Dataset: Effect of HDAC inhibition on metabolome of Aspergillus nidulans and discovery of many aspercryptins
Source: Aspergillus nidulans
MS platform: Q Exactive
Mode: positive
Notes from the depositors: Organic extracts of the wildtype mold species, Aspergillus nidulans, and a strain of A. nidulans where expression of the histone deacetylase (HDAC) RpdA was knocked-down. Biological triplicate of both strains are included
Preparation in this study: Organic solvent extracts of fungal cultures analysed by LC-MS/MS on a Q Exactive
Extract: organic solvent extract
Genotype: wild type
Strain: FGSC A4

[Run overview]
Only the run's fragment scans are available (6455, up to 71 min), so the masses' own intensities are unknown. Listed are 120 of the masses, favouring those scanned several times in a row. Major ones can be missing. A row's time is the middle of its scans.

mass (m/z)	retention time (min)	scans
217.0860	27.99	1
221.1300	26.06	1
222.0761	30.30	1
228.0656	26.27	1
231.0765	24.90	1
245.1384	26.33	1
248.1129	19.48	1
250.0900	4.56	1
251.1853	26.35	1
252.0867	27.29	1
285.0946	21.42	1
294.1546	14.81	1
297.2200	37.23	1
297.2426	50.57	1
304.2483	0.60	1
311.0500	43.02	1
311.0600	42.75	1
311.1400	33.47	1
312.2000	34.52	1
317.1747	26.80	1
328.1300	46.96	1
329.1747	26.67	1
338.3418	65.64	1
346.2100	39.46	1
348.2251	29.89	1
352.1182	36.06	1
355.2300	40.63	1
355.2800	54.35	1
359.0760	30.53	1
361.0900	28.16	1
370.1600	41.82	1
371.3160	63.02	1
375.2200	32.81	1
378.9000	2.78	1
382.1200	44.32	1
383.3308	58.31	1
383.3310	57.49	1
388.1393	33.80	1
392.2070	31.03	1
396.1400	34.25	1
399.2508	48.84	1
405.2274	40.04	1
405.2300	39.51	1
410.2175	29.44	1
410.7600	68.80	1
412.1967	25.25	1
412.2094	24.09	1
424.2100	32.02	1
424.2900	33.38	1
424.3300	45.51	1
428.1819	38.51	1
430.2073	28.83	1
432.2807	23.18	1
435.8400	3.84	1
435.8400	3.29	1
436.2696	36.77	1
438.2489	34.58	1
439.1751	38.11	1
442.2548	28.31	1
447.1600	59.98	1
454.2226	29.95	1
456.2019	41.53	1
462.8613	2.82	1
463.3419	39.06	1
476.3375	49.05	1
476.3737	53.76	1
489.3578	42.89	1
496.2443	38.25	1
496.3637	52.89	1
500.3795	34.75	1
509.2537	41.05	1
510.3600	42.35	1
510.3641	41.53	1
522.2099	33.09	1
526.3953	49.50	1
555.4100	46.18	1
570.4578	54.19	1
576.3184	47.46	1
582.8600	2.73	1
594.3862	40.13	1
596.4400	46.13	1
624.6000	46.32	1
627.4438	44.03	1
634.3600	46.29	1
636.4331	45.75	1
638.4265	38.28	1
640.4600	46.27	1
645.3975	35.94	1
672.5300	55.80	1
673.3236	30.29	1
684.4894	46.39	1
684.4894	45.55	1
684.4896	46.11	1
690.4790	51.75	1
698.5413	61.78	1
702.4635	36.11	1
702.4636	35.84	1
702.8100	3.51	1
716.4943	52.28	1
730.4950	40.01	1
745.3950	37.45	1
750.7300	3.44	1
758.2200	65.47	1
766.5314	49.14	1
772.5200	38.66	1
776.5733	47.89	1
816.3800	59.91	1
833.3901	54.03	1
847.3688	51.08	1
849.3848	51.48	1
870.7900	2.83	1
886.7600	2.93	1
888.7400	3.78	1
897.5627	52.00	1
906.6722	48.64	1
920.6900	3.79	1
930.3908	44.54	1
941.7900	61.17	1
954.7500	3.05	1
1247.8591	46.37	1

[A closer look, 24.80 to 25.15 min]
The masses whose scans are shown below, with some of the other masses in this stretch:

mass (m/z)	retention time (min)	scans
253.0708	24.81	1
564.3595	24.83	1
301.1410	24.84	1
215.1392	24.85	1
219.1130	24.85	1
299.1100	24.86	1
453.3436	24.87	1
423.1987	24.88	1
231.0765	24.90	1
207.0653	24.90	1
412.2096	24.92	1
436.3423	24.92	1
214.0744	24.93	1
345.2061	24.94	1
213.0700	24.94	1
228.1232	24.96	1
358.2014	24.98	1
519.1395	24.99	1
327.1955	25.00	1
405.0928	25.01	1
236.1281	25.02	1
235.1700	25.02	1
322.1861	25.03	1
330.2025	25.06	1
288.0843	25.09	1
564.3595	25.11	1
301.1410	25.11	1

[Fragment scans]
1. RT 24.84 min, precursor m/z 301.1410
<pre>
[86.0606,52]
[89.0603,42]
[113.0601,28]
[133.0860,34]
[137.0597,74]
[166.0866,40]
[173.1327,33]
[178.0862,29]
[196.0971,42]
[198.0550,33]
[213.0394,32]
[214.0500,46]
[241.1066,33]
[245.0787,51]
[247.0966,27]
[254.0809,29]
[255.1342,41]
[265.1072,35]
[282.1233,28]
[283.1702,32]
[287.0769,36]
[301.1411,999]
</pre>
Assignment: Likely calcium adduct ion: CaC10H26N2O4Na+. Confidence 0.55.

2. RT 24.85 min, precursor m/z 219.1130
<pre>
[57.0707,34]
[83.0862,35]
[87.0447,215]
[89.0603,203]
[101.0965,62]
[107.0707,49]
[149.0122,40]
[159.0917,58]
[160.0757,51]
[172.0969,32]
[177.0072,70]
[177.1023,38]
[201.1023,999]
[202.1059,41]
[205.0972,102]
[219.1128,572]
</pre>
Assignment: Tentatively N-Acetylserotonin, CC(=O)NCCc1c[nH]c2ccc(O)cc12 or a related isomer (C12H14N2O2, [M+H]+). Confidence 0.66.
Structure candidates for C12H14N2O2 [M+H]+, most likely first:
N-Acetylserotonin, CC(=O)NCCc1c[nH]c2ccc(O)cc12 (0.18)
not listed (0.82)
Fragment ions:
87.0447: C4H7O2+
159.0917: C10H11N2+
160.0757: C10H10NO+
201.1023: C12H13N2O+
205.0972: C11H13N2O2+
219.1128: C12H15N2O2+ (precursor)

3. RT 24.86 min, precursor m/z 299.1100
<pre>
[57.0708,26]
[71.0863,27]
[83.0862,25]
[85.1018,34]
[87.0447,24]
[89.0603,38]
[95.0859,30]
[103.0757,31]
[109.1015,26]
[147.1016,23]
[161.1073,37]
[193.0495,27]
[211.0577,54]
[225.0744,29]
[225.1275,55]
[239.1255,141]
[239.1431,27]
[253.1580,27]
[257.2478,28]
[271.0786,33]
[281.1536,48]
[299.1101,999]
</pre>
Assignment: Tentatively Triethyl citrate, CCOC(=O)CC(O)(CC(=O)OCC)C(=O)OCC or a related isomer (C12H20O7, [M+Na]+). Confidence 0.61.
Structure candidates for C12H20O7 [M+Na]+, most likely first:
Triethyl citrate, CCOC(=O)CC(O)(CC(=O)OCC)C(=O)OCC (0.24)
not listed (0.76)
Fragment ions:
57.0708: C4H9+
71.0863: C5H11+
83.0862: C6H11+
85.1018: C6H13+
87.0447: C4H7O2+
89.0603: C4H9O2+
95.0859: C7H11+
103.0757: C5H11O2+
109.1015: C8H13+
147.1016: C7H15O3+
193.0495: C10H9O4+
211.0577: C8H12NaO5+
225.0744: C9H14NaO5+
271.0786: C10H16NaO7+
299.1101: C12H20NaO7+ (precursor)

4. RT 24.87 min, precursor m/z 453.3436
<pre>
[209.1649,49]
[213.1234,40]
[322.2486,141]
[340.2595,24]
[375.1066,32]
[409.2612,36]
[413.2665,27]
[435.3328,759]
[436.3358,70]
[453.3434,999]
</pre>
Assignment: Likely formula C24H44N4O4 ([M+H]+, ion C24H45N4O4+). Confidence 0.88.
Structure candidates for C24H44N4O4 [M+H]+, most likely first:
O=C1CCCCCNC(=O)CCCCCNC(=O)CCCCCNC(=O)CCCCCN1 (0.56)
not listed (0.44)
Fragment ions:
209.1649: C12H21N2O+
213.1234: C10H17N2O3+
322.2486: C18H32N3O2+
435.3328: C24H43N4O3+
453.3434: C24H45N4O4+ (precursor)

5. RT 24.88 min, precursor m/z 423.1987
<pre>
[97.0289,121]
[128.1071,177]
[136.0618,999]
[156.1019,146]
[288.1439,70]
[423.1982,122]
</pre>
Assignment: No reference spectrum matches. No confident formula. By mass alone: 97.0289 C5H5O2+.

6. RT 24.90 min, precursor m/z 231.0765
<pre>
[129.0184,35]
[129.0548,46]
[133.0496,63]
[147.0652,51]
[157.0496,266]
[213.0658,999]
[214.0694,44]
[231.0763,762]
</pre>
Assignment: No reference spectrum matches. Candidate ion formulas, none certain: C12H11N2O3+ 0.91. If right, neutral C12H10N2O3, [M+H]+. Mass differences fit H2O to 213.0658.

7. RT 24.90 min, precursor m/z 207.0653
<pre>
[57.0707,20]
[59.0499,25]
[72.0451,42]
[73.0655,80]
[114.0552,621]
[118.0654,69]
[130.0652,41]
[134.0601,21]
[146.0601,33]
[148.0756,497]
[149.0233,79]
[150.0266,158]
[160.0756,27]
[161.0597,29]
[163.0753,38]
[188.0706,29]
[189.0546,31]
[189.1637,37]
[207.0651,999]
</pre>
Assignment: Best ion formula, uncertain: C11H11O4+. The call may need more than this one scan. Much of the strong signal is not assigned to this ion.

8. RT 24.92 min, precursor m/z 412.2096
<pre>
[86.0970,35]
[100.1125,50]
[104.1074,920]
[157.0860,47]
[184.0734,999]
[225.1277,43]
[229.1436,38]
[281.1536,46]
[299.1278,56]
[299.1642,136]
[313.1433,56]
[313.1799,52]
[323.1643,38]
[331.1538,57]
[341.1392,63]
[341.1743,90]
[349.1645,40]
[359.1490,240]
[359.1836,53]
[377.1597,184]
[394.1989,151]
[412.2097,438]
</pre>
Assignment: A weak lead: LPC 9:1;O, C17H34NO8P, [M+H]+. Confidence 0.84.
Fragment ions:
100.1125: C6H14N+
104.1074: C5H14NO+
157.0860: C8H13O3+
184.0734: C5H15NO4P+
225.1277: C16H17O+
299.1642: C15H26NO3P+•
313.1433: C12H26O7P+
313.1799: C13H30O6P+
331.1538: C12H28O8P+
341.1743: C14H30O7P+
359.1836: C14H32O8P+
394.1989: C17H33NO7P+
412.2097: C17H35NO8P+ (precursor)

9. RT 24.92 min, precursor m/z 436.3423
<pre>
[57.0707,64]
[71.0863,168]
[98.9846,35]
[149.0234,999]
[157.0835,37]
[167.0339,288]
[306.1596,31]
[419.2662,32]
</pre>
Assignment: Likely formula C26H42O4 ([M+NH4]+, ion C26H46NO4+). Confidence 0.92. Class: Benzene and substituted derivatives.
Structure candidates for C26H42O4 [M+NH4]+, most likely first:
Dinonyl phthalate, CCCCCCCCCOC(=O)c1ccccc1C(=O)OCCCCCCCCC (0.11)
Octyl decyl phthalate, CCCCCCCCCCOC(=O)c1ccccc1C(=O)OCCCCCCCC (0.05)
1-O-heptyl 2-O-undecyl benzene-1,2-dicarboxylate, CCCCCCCCCCCOC(=O)c1ccccc1C(=O)OCCCCCCC (0.04)
bis(2-ethylheptyl) benzene-1,2-dicarboxylate, CCCCCC(CC)COC(=O)c1ccccc1C(=O)OCC(CC)CCCCC (0.03)
not listed (0.77)
Fragment ions:
57.0707: C4H9+
71.0863: C5H11+
149.0234: C8H5O3+
167.0339: C8H7O4+

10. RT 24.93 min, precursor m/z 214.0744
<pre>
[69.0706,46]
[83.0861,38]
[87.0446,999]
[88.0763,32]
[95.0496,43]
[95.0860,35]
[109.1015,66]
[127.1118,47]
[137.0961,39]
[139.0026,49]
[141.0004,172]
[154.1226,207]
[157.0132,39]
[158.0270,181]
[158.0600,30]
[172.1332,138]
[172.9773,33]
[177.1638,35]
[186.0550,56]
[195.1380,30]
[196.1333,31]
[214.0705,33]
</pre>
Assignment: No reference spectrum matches. Candidate ion formulas, none certain: C6H16NO5S+ 0.31. By mass alone: 109.1015 C8H13+.

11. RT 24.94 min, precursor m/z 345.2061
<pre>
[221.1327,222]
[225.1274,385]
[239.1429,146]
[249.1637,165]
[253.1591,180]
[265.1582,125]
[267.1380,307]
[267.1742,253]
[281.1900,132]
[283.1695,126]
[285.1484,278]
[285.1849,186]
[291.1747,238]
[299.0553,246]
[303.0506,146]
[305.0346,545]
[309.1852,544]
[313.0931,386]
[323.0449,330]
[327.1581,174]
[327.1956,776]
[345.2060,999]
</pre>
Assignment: The ion is C21H29O4+. Confidence 1.00. Class: Steroids and steroid derivatives.
Structure candidates for C21H28O4 [M+H]+, most likely first:
21-Deoxycortisone, CC(=O)C1(O)CCC2C3CCC4=CC(=O)CCC4(C)C3C(=O)CC21C (0.32)
Anecortave, CC12CCC(=O)C=C1CCC1C2=CCC2(C)C1CCC2(O)C(=O)CO (0.11)
CC(=O)C1(O)CC(O)C2C3C=CC4=CC(=O)CCC4(C)C3CCC21C (0.10)
not listed (0.47)
Fragment ions:
225.1274: C16H17O+
239.1429: C17H19O+
249.1637: C19H21+
253.1591: C18H21O+
265.1582: C19H21O+
267.1380: C18H19O2+
267.1742: C19H23O+
281.1900: C20H25O+
283.1695: C19H23O2+
285.1484: C18H21O3+
285.1849: C19H25O2+
291.1747: C21H23O+
309.1852: C21H25O2+
327.1956: C21H27O3+
345.2060: C21H29O4+ (precursor)

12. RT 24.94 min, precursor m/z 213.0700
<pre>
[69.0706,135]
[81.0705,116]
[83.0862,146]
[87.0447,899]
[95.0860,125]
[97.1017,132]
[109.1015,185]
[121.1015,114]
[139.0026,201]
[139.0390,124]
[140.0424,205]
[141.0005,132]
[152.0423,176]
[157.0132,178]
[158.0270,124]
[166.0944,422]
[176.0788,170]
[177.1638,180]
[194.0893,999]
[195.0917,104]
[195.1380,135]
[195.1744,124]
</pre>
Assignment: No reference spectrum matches. No confident formula. By mass alone: 121.1015 C9H13+, 109.1015 C8H13+, 97.1017 C7H13+, 95.0860 C7H11+, 87.0447 C4H7O2+, 83.0862 C6H11+, 81.0705 C6H9+, 69.0706 C5H9+.

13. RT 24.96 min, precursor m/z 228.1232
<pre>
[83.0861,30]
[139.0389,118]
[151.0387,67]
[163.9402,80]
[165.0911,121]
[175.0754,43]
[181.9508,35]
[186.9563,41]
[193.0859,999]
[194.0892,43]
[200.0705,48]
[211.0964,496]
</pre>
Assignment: The ion is C11H18NO4+. Confidence 1.00.
Fragment ions:
139.0389: C7H7O3+
151.0387: C8H7O3+
165.0911: C10H13O2+
175.0754: C11H11O2+
193.0859: C11H13O3+
211.0964: C11H15O4+

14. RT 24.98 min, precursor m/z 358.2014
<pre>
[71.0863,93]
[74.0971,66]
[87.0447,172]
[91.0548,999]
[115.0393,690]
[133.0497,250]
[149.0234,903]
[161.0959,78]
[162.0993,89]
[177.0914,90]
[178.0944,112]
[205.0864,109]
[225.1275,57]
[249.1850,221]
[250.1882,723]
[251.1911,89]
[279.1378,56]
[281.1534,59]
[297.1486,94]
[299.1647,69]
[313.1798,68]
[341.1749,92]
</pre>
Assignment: Likely formula C21H24O4 ([M+NH4]+, ion C21H28NO4+). Confidence 0.84.
Fragment ions:
71.0863: C5H11+
87.0447: C4H7O2+
91.0548: C7H7+
115.0393: C5H7O3+
133.0497: C5H9O4+
149.0234: C8H5O3+
161.0959: C11H13O+
177.0914: C11H13O2+
205.0864: C12H13O3+
225.1275: C16H17O+
249.1850: C16H25O2+
279.1378: C19H19O2+
281.1534: C19H21O2+
297.1486: C19H21O3+
299.1647: C19H23O3+
313.1798: C20H25O3+
341.1749: C21H25O4+

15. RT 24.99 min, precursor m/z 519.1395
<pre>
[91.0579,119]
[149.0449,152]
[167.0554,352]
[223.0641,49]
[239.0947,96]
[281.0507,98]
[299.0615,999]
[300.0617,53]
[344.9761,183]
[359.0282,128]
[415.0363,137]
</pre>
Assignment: Reads as siloxane background ion. Confidence 0.95.

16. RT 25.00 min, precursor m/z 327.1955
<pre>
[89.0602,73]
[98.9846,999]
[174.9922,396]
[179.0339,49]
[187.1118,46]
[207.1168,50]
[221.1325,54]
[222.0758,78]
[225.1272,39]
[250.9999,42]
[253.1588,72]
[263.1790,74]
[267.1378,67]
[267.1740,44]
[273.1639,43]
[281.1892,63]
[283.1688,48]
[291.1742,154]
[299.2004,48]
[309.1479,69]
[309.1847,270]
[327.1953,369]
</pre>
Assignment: Best ion formula, uncertain: C21H27O3+.

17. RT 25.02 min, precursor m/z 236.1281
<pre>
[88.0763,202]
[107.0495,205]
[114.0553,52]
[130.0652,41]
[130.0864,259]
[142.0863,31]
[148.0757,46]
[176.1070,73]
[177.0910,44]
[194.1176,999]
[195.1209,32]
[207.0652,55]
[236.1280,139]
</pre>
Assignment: Likely formula C13H17NO3 ([M+H]+, ion C13H18NO3+). Confidence 0.86.
Fragment ions:
88.0763: C4H10NO+
107.0495: C7H7O+
114.0553: C5H8NO2+
130.0652: C9H8N+
130.0864: C6H12NO2+
148.0757: C9H10NO+
176.1070: C11H14NO+
177.0910: C11H13O2+
194.1176: C11H16NO2+
236.1280: C13H18NO3+ (precursor)

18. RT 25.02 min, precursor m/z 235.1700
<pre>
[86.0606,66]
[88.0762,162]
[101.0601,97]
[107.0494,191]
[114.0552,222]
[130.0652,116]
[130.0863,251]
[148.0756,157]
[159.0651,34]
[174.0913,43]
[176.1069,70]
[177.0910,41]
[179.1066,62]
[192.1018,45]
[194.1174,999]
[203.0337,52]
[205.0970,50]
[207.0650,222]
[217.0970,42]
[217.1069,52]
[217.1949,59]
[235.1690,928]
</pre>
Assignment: Best ion formula, uncertain: C15H23O2+. This scan alone may not settle the call. Much of the strong signal is not assigned to this ion.

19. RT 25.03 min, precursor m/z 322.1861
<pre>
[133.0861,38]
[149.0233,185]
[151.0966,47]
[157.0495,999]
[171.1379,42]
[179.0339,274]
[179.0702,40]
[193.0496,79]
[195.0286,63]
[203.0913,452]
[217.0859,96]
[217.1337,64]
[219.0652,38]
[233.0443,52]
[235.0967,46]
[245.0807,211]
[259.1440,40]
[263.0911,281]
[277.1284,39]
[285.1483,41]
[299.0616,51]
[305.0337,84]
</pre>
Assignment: Best ion formula, uncertain: C14H28NO7+. Confidence 0.60.
Fragment ions:
149.0233: C8H5O3+
151.0966: C6H15O4+
157.0495: C7H9O4+
171.1379: C10H19O2+
203.0913: C9H15O5+

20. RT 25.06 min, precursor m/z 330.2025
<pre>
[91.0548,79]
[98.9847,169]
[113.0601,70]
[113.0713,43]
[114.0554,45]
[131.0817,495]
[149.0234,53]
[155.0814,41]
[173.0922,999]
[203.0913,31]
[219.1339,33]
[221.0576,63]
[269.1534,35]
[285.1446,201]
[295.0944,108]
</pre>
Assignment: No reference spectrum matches. Candidate ion formulas, none certain: C15H28N3O5+ 0.87. If right, neutral C15H27N3O5, [M+H]+. Under C15H28N3O5+: assigned product ions: 285.1446 C13H21N2O5+, 173.0922 C7H13N2O3+, 155.0814 C7H11N2O2+, 149.0234 C8H5O3+, 131.0817 C5H11N2O2+, 114.0554 C5H8NO2+, 113.0713 C5H9N2O+, 113.0601 C6H9O2+, 91.0548 C7H7+. Mass differences fit C2H7N to 285.1446.

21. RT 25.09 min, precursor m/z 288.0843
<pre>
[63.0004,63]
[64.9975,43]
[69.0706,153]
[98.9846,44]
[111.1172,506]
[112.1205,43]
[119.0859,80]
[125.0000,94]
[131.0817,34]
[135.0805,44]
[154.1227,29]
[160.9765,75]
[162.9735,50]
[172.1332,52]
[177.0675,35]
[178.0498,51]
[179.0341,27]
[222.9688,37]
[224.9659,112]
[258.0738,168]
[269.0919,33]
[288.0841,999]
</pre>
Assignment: Likely formula C13H15NO5 ([M+Na]+, ion C13H15NNaO5+).

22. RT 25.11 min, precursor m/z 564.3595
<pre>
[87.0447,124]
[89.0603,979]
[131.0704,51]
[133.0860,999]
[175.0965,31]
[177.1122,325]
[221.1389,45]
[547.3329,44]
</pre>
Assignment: Level 2: dodecaethylene glycol | C24H50O13 | [M+NH4]+ | OCCOCCOCCOCCOCCOCCOCCOCCOCCOCCOCCOCCO. Class: Organic oxygen compounds / Organooxygen compounds.
Fragment ions:
87.0447: C4H7O2+
89.0603: C4H9O2+ (piece *CCOCCO)
131.0704: C6H11O3+
133.0860: C6H13O3+ (piece *CCOCCOCCO)
175.0965: C8H15O4+
177.1122: C8H17O4+ (piece *CCOCCOCCOCCO)
221.1389: C10H21O5+ (piece *CCOCCOCCOCCOCCO)
547.3329: C24H51O13+

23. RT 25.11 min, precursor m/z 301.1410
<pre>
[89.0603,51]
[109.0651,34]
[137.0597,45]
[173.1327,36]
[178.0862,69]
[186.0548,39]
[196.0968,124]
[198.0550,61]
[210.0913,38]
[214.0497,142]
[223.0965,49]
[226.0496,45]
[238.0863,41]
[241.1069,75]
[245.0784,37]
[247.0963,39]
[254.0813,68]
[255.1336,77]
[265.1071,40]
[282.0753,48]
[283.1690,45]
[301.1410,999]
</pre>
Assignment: Likely calcium adduct ion: CaC10H26N2O4Na+. Confidence 0.55.

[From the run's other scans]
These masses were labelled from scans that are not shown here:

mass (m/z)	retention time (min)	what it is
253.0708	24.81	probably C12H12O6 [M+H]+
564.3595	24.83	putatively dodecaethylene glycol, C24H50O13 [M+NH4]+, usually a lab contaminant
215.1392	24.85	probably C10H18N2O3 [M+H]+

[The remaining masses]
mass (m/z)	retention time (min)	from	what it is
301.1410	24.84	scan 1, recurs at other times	probably a calcium adduct ion (perhaps background, or a peak's tail)
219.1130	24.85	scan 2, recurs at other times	tentatively N-Acetylserotonin or an isomer, C12H14N2O2 [M+H]+ (perhaps background, or a peak's tail)
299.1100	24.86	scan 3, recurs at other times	tentatively Triethyl citrate or an isomer, C12H20O7 [M+Na]+, usually a lab contaminant (perhaps background, or a peak's tail)
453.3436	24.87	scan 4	probably C24H44N4O4 [M+H]+
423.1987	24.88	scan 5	unlabelled
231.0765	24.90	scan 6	unlabelled
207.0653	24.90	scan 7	tentatively C11H11O4+ (the spectrum may be mixed)
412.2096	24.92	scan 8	tentatively LPC 9:1;O, C17H34NO8P [M+H]+
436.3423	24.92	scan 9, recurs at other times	probably C26H42O4 [M+NH4]+ (perhaps background, or a peak's tail)
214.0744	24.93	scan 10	unlabelled
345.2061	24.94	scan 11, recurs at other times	C21H29O4+ (perhaps background, or a peak's tail)
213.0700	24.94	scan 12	unlabelled
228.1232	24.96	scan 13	C11H18NO4+
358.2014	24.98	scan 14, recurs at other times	probably C21H24O4 [M+NH4]+ (perhaps background, or a peak's tail)
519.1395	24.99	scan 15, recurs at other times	probably a siloxane background ion (perhaps background, or a peak's tail)
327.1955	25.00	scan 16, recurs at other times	tentatively C21H27O3+ (perhaps background, or a peak's tail)
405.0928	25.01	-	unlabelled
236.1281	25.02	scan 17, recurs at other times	probably C13H17NO3 [M+H]+ (perhaps background, or a peak's tail)
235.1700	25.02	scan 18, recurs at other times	tentatively C15H23O2+ (the spectrum may be mixed) (perhaps background, or a peak's tail)
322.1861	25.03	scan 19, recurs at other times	tentatively C14H28NO7+ (perhaps background, or a peak's tail)
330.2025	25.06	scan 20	unlabelled
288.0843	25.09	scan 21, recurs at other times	probably C13H15NO5 [M+Na]+ (perhaps background, or a peak's tail)
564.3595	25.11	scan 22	putatively dodecaethylene glycol, C24H50O13 [M+NH4]+, usually a lab contaminant
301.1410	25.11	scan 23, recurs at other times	probably a calcium adduct ion (perhaps background, or a peak's tail)